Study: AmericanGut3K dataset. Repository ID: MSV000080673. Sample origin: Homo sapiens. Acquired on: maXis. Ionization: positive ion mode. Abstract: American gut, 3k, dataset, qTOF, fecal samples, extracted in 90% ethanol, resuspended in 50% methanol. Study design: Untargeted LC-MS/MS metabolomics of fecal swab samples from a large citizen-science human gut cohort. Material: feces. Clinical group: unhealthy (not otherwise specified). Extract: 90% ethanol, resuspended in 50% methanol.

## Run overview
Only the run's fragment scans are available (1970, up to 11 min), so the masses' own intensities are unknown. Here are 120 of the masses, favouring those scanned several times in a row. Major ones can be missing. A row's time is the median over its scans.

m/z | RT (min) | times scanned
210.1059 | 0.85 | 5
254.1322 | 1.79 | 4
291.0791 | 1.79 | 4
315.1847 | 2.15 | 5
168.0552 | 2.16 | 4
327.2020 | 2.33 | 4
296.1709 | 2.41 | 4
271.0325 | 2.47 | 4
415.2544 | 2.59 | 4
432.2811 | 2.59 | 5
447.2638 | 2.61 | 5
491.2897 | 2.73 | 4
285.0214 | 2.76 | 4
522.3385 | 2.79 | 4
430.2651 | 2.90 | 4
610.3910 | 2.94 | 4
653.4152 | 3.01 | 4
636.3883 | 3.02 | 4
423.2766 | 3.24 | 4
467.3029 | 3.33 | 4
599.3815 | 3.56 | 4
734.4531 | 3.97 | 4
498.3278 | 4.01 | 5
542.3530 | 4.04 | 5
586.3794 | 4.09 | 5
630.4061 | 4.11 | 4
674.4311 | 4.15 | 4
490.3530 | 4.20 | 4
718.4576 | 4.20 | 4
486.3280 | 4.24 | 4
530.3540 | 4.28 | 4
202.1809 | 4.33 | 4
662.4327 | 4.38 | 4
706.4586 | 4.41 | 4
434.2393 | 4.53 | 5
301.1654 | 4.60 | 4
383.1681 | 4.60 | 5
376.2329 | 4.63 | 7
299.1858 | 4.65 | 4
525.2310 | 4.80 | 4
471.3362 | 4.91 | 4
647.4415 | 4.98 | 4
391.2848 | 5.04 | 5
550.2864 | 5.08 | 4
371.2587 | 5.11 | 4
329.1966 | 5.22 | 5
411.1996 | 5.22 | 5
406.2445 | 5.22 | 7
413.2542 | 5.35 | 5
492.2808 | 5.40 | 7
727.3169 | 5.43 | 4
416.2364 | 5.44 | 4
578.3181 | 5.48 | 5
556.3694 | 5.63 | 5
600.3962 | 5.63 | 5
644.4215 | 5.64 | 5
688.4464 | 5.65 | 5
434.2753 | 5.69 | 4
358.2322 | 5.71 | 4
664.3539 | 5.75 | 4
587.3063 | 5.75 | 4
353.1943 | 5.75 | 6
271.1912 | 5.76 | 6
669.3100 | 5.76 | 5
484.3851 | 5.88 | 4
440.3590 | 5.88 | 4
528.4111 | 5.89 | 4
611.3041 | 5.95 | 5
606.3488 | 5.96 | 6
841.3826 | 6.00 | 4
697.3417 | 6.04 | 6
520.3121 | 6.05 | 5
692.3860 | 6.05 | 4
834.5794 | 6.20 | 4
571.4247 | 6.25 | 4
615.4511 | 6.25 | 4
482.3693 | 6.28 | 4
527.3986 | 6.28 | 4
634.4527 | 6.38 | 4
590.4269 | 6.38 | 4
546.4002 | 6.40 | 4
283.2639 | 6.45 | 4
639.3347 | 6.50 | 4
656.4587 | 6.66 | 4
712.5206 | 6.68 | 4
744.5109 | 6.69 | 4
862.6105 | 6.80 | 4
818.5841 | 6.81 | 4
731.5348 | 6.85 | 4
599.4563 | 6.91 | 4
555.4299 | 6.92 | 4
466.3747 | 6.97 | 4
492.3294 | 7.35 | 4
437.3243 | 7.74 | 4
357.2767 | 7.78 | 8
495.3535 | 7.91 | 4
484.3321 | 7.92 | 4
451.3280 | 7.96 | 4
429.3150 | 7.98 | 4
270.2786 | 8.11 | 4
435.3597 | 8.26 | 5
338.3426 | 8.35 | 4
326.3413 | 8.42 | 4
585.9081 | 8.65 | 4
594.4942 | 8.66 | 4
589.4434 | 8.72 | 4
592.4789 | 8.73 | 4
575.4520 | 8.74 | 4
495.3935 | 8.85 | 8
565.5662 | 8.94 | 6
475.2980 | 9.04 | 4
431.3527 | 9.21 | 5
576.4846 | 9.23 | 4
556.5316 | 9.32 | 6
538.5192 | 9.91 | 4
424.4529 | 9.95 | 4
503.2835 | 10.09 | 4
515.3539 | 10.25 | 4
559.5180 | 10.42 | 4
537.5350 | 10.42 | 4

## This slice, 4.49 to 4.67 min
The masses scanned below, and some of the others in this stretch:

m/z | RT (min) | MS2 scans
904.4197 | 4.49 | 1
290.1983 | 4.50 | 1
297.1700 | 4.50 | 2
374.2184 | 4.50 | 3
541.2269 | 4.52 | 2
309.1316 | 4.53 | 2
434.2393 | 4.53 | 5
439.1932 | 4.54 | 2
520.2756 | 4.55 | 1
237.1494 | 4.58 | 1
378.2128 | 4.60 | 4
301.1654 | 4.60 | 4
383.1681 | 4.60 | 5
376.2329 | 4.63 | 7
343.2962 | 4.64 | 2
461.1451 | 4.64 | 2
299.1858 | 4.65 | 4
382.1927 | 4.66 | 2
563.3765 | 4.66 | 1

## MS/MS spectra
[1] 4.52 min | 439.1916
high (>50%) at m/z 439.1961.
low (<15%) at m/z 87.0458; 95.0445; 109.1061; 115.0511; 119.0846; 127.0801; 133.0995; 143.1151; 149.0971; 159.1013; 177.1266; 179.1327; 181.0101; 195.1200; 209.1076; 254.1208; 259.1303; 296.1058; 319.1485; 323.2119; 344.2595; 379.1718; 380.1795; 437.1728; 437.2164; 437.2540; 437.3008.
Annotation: Best ion formula, uncertain: C20H32NaO9+. A better scan would help confirm this.

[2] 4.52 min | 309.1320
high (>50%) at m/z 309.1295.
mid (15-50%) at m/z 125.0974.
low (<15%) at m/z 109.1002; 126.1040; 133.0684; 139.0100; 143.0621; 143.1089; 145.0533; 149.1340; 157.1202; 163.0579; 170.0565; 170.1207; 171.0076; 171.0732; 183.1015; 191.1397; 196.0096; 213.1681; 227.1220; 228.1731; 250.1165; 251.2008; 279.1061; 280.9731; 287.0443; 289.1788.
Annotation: Best ion formula, uncertain: C14H22NaO6+. A better scan would help confirm this.

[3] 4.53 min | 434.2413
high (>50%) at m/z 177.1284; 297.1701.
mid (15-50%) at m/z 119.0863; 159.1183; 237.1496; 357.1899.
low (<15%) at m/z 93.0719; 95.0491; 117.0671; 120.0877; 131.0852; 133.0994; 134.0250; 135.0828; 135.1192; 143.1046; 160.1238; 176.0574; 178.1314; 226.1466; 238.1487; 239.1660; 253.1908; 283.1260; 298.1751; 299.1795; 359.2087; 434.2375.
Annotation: Best ion formula, uncertain: C20H36NO9+. A better scan would help confirm this. Estimated probability 0.77.
Assigned peaks:
  95.0491 = C6H7O+
  131.0852 = C10H11+
  237.1496 = C17H19N+•
  297.1701 = C16H25O5+
  357.1899 = C18H29O7+ (C2H7NO2 lost)
  434.2375 = C20H36NO9+ (precursor)

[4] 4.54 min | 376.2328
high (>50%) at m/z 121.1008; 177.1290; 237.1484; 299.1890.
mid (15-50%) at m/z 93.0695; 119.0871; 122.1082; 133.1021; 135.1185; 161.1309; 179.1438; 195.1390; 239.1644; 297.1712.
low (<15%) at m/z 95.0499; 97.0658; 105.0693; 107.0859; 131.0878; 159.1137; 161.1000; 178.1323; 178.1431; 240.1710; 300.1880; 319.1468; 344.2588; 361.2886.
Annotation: The ion is C18H34NO7+. A better scan would help confirm this.

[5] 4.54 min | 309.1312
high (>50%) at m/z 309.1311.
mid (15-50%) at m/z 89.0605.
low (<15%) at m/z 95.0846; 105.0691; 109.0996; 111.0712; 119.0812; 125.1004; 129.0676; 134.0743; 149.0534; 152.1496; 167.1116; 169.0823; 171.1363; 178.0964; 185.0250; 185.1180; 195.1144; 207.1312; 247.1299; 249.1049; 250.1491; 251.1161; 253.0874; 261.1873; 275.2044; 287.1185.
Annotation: Best ion formula, uncertain: C14H22NaO6+.

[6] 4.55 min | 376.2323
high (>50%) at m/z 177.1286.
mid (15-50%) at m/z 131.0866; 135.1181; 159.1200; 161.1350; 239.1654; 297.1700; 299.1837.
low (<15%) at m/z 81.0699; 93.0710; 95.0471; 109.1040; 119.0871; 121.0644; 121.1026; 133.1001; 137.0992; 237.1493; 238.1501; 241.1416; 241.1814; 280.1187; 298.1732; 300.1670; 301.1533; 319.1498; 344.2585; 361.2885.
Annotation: The ion is C18H34NO7+. A better scan would help confirm this.

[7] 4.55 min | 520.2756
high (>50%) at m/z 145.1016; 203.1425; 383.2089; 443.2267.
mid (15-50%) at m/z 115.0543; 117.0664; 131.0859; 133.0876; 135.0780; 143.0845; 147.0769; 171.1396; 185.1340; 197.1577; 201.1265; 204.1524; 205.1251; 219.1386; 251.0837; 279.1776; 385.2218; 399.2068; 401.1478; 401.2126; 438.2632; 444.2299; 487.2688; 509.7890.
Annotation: Best ion formula, uncertain: C24H42NO11+. This ion alone may not settle the call. Estimated probability 0.59.
Assigned peaks:
  115.0543 = C9H7+
  131.0859 = C10H11+
  143.0845 = C11H11+
  145.1016 = C11H13+
  201.1265 = C14H17O+
  203.1425 = C14H19O+
  219.1386 = C14H19O2+
  251.0837 = C20H11+
  383.2089 = C23H29NO4+•
  385.2218 = C20H33O7+
  443.2267 = C22H35O9+ (C2H7NO2 lost)

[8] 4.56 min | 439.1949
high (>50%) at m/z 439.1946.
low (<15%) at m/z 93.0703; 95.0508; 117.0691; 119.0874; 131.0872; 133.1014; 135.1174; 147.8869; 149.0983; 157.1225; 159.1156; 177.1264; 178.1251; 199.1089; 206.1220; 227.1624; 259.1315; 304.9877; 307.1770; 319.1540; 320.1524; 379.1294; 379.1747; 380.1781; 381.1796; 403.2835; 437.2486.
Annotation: The ion is C20H32NaO9+. A better scan would help confirm this. Estimated probability 0.93.
Assigned peaks:
  93.0703 = C7H9+
  117.0691 = C9H9+
  135.1174 = C10H15+
  157.1225 = C9H17O2+
  159.1156 = C12H15+
  177.1264 = C12H17O+
  199.1089 = C12H16NaO+
  259.1315 = C14H20NaO3+
  319.1540 = C18H23O5+
  379.1747 = C20H27O7+
  439.1946 = C20H32NaO9+ (precursor)

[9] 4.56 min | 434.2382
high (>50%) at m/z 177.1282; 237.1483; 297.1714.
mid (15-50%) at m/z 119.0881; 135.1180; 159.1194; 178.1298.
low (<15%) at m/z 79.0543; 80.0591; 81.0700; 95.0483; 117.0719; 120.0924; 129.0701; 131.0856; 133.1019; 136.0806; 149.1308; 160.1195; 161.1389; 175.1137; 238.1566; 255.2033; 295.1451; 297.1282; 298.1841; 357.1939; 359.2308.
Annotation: The ion is C20H36NO9+. Estimated probability 0.99. Class: Carboxylic acids and derivatives.
Assigned peaks:
  79.0543 = C6H7+
  81.0700 = C6H9+
  95.0483 = C6H7O+
  129.0701 = C10H9+
  131.0856 = C10H11+
  177.1282 = C12H17O+
  237.1483 = C14H21O3+
  238.1566 = C14H22O3+•
  297.1714 = C19H23NO2+•
  298.1841 = C12H28NO7+

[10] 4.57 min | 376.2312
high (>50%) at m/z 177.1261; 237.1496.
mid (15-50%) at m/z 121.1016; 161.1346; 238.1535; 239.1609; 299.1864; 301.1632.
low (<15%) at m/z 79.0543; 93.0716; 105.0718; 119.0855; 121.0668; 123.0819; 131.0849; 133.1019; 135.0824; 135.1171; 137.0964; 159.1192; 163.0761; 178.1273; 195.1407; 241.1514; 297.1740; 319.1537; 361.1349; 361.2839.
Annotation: Best ion formula, uncertain: C18H34NO7+. A better scan would help confirm this. Some main peaks are unassigned, so the spectrum may be mixed.

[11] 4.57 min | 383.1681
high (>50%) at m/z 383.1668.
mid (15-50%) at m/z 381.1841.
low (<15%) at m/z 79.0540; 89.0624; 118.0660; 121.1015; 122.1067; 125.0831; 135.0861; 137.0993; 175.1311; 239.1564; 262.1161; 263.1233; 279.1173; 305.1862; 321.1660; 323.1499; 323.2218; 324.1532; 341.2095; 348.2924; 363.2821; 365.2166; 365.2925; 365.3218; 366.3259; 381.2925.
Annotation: Best ion formula, uncertain: C17H28NaO8+. A better scan would help confirm this. Estimated probability 0.81.
Assigned peaks:
  79.0540 = C6H7+
  121.1015 = C9H13+
  263.1233 = C13H20NaO4+
  321.1660 = C16H26NaO5+ (CH2O3 lost)
  323.1499 = C17H23O6+
  383.1668 = C17H28NaO8+ (precursor)

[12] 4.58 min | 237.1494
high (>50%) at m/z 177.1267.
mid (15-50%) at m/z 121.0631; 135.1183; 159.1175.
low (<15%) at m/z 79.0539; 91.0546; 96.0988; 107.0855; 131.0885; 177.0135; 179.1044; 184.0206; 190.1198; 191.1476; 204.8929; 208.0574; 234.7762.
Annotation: The ion is C14H21O3+. Estimated probability 0.94.
Assigned peaks:
  79.0539 = C6H7+
  91.0546 = C7H7+
  107.0855 = C8H11+
  159.1175 = C12H15+ (C2H6O3 lost)
  177.1267 = C12H17O+ (C2H4O2 lost)

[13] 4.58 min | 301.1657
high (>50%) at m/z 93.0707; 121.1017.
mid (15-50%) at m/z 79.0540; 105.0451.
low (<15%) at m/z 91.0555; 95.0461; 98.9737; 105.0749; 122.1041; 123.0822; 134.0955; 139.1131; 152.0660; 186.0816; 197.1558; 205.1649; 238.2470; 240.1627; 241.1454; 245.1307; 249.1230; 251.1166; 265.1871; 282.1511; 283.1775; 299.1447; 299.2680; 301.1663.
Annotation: Ion C15H25O6+, likely [M+H]+ of C15H24O6; structure open. A better scan would help confirm this. Estimated probability 0.74.
Assigned peaks:
  79.0540 = C6H7+
  93.0707 = C7H9+
  121.1017 = C9H13+
  301.1663 = C15H25O6+ (precursor)

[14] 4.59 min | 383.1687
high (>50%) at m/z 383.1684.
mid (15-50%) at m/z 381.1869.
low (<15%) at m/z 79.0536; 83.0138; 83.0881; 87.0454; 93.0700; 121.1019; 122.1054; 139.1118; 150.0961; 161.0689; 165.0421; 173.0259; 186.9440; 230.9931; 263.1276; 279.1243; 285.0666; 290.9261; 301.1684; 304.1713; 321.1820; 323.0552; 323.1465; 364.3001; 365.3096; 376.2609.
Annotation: Best ion formula, uncertain: C17H28NaO8+. A better scan would help confirm this. Estimated probability 0.81.
Assigned peaks:
  79.0536 = C6H7+
  93.0700 = C7H9+
  121.1019 = C9H13+
  139.1118 = C9H15O+
  263.1276 = C15H19O4+
  323.1465 = C15H24NaO6+ (C2H4O2 lost)
  383.1684 = C17H28NaO8+ (precursor)

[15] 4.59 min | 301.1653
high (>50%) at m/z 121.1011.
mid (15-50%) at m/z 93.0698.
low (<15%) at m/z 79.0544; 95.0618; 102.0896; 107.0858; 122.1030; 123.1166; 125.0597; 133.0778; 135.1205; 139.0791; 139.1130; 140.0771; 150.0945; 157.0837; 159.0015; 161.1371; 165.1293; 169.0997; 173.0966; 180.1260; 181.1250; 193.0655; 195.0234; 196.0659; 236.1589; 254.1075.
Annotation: Best ion formula, uncertain: C15H25O6+. Estimated probability 0.90.
Assigned peaks:
  79.0544 = C6H7+
  93.0698 = C7H9+
  107.0858 = C8H11+
  121.1011 = C9H13+
  123.1166 = C9H15+
  125.0597 = C7H9O2+
  173.0966 = C12H13O+

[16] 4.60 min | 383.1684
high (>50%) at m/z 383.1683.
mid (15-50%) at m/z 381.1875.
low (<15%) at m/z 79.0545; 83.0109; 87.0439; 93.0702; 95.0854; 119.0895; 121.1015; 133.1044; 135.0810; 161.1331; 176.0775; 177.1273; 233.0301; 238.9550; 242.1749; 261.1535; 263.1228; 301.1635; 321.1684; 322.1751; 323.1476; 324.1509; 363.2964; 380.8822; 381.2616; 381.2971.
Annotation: Ion C17H28NaO8+, likely [M+Na]+ of C17H28O8; structure open. Estimated probability 0.95. Class: Carboxylic acids and derivatives.
Assigned peaks:
  79.0545 = C6H7+
  83.0109 = C2H4NaO2+
  87.0439 = C4H7O2+
  93.0702 = C7H9+
  95.0854 = C7H11+
  121.1015 = C9H13+
  135.0810 = C9H11O+
  161.1331 = C12H17+
  321.1684 = C16H26NaO5+ (CH2O3 lost)
  383.1683 = C17H28NaO8+ (precursor)
Candidates for C17H28O8 [M+Na]+, with the chance of each:
  4,6,8-triacetyloxynonan-2-yl acetate, CC(=O)OC(C)CC(CC(CC(C)OC(C)=O)OC(C)=O)OC(C)=O 0.25
  [5-acetyloxy-3,3-bis(2-acetyloxyethyl)pentyl] acetate, CC(=O)OCCC(CCOC(C)=O)(CCOC(C)=O)CCOC(C)=O 0.23
  [(2R,3R,4R,5S)-3,4,5-triacetyloxynonan-2-yl] acetate, CCCCC(OC(C)=O)C(OC(C)=O)C(OC(C)=O)C(C)OC(C)=O 0.08
  not listed 0.44

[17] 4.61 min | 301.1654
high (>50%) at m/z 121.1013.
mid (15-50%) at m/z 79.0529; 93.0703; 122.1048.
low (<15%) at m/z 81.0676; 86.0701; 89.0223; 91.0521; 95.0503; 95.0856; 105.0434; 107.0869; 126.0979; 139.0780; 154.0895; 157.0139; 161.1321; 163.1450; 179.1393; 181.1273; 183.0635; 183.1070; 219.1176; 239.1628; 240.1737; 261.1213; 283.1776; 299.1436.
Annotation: Best ion formula, uncertain: C15H25O6+. Estimated probability 0.58.
Assigned peaks:
  89.0223 = C3H5O3+
  93.0703 = C7H9+
  95.0856 = C7H11+
  121.1013 = C9H13+
  161.1321 = C12H17+
  239.1628 = C14H23O3+ (CH2O3 lost)

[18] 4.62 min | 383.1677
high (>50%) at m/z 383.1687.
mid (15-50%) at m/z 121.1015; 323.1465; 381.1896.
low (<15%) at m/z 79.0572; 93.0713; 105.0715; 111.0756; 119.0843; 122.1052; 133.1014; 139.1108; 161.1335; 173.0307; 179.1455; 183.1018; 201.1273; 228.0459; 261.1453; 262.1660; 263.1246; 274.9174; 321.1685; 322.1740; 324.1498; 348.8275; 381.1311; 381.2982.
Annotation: Ion C17H28NaO8+, likely [M+Na]+ of C17H28O8; structure open.

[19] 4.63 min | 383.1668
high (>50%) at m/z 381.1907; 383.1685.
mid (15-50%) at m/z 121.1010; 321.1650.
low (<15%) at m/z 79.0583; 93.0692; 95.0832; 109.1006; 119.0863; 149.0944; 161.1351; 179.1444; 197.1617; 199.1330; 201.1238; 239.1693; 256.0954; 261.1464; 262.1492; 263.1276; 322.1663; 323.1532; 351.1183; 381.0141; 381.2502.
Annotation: Best ion formula, uncertain: C17H28NaO8+. A better scan would help confirm this.

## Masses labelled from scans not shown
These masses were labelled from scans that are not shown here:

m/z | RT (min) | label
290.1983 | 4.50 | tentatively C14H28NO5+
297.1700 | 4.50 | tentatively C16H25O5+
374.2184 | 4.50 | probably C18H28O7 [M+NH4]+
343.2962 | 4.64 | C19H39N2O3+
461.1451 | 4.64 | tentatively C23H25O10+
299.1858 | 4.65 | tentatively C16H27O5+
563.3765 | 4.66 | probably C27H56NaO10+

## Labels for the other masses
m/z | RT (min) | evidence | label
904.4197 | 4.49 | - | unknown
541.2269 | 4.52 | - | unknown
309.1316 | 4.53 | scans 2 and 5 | tentatively C14H22NaO6+
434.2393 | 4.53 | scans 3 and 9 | tentatively C20H36NO9+
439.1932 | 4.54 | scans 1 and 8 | tentatively C20H32NaO9+
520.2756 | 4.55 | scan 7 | tentatively C24H42NO11+
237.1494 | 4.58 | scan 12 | C14H21O3+
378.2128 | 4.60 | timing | probably [M+NH4]+ of the molecule that gives 383.1681 (C17H28O8)
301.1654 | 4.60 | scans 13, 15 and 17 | probably C15H24O6 [M+H]+
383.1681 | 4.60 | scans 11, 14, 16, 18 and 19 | probably C17H28O8 [M+Na]+
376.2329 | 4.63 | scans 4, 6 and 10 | probably C18H34NO7+
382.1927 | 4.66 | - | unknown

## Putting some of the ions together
- At 4.60 min, 2 masses probably come from one molecule, C17H28O8: 383.1681 [M+Na]+ and 378.2128 [M+NH4]+.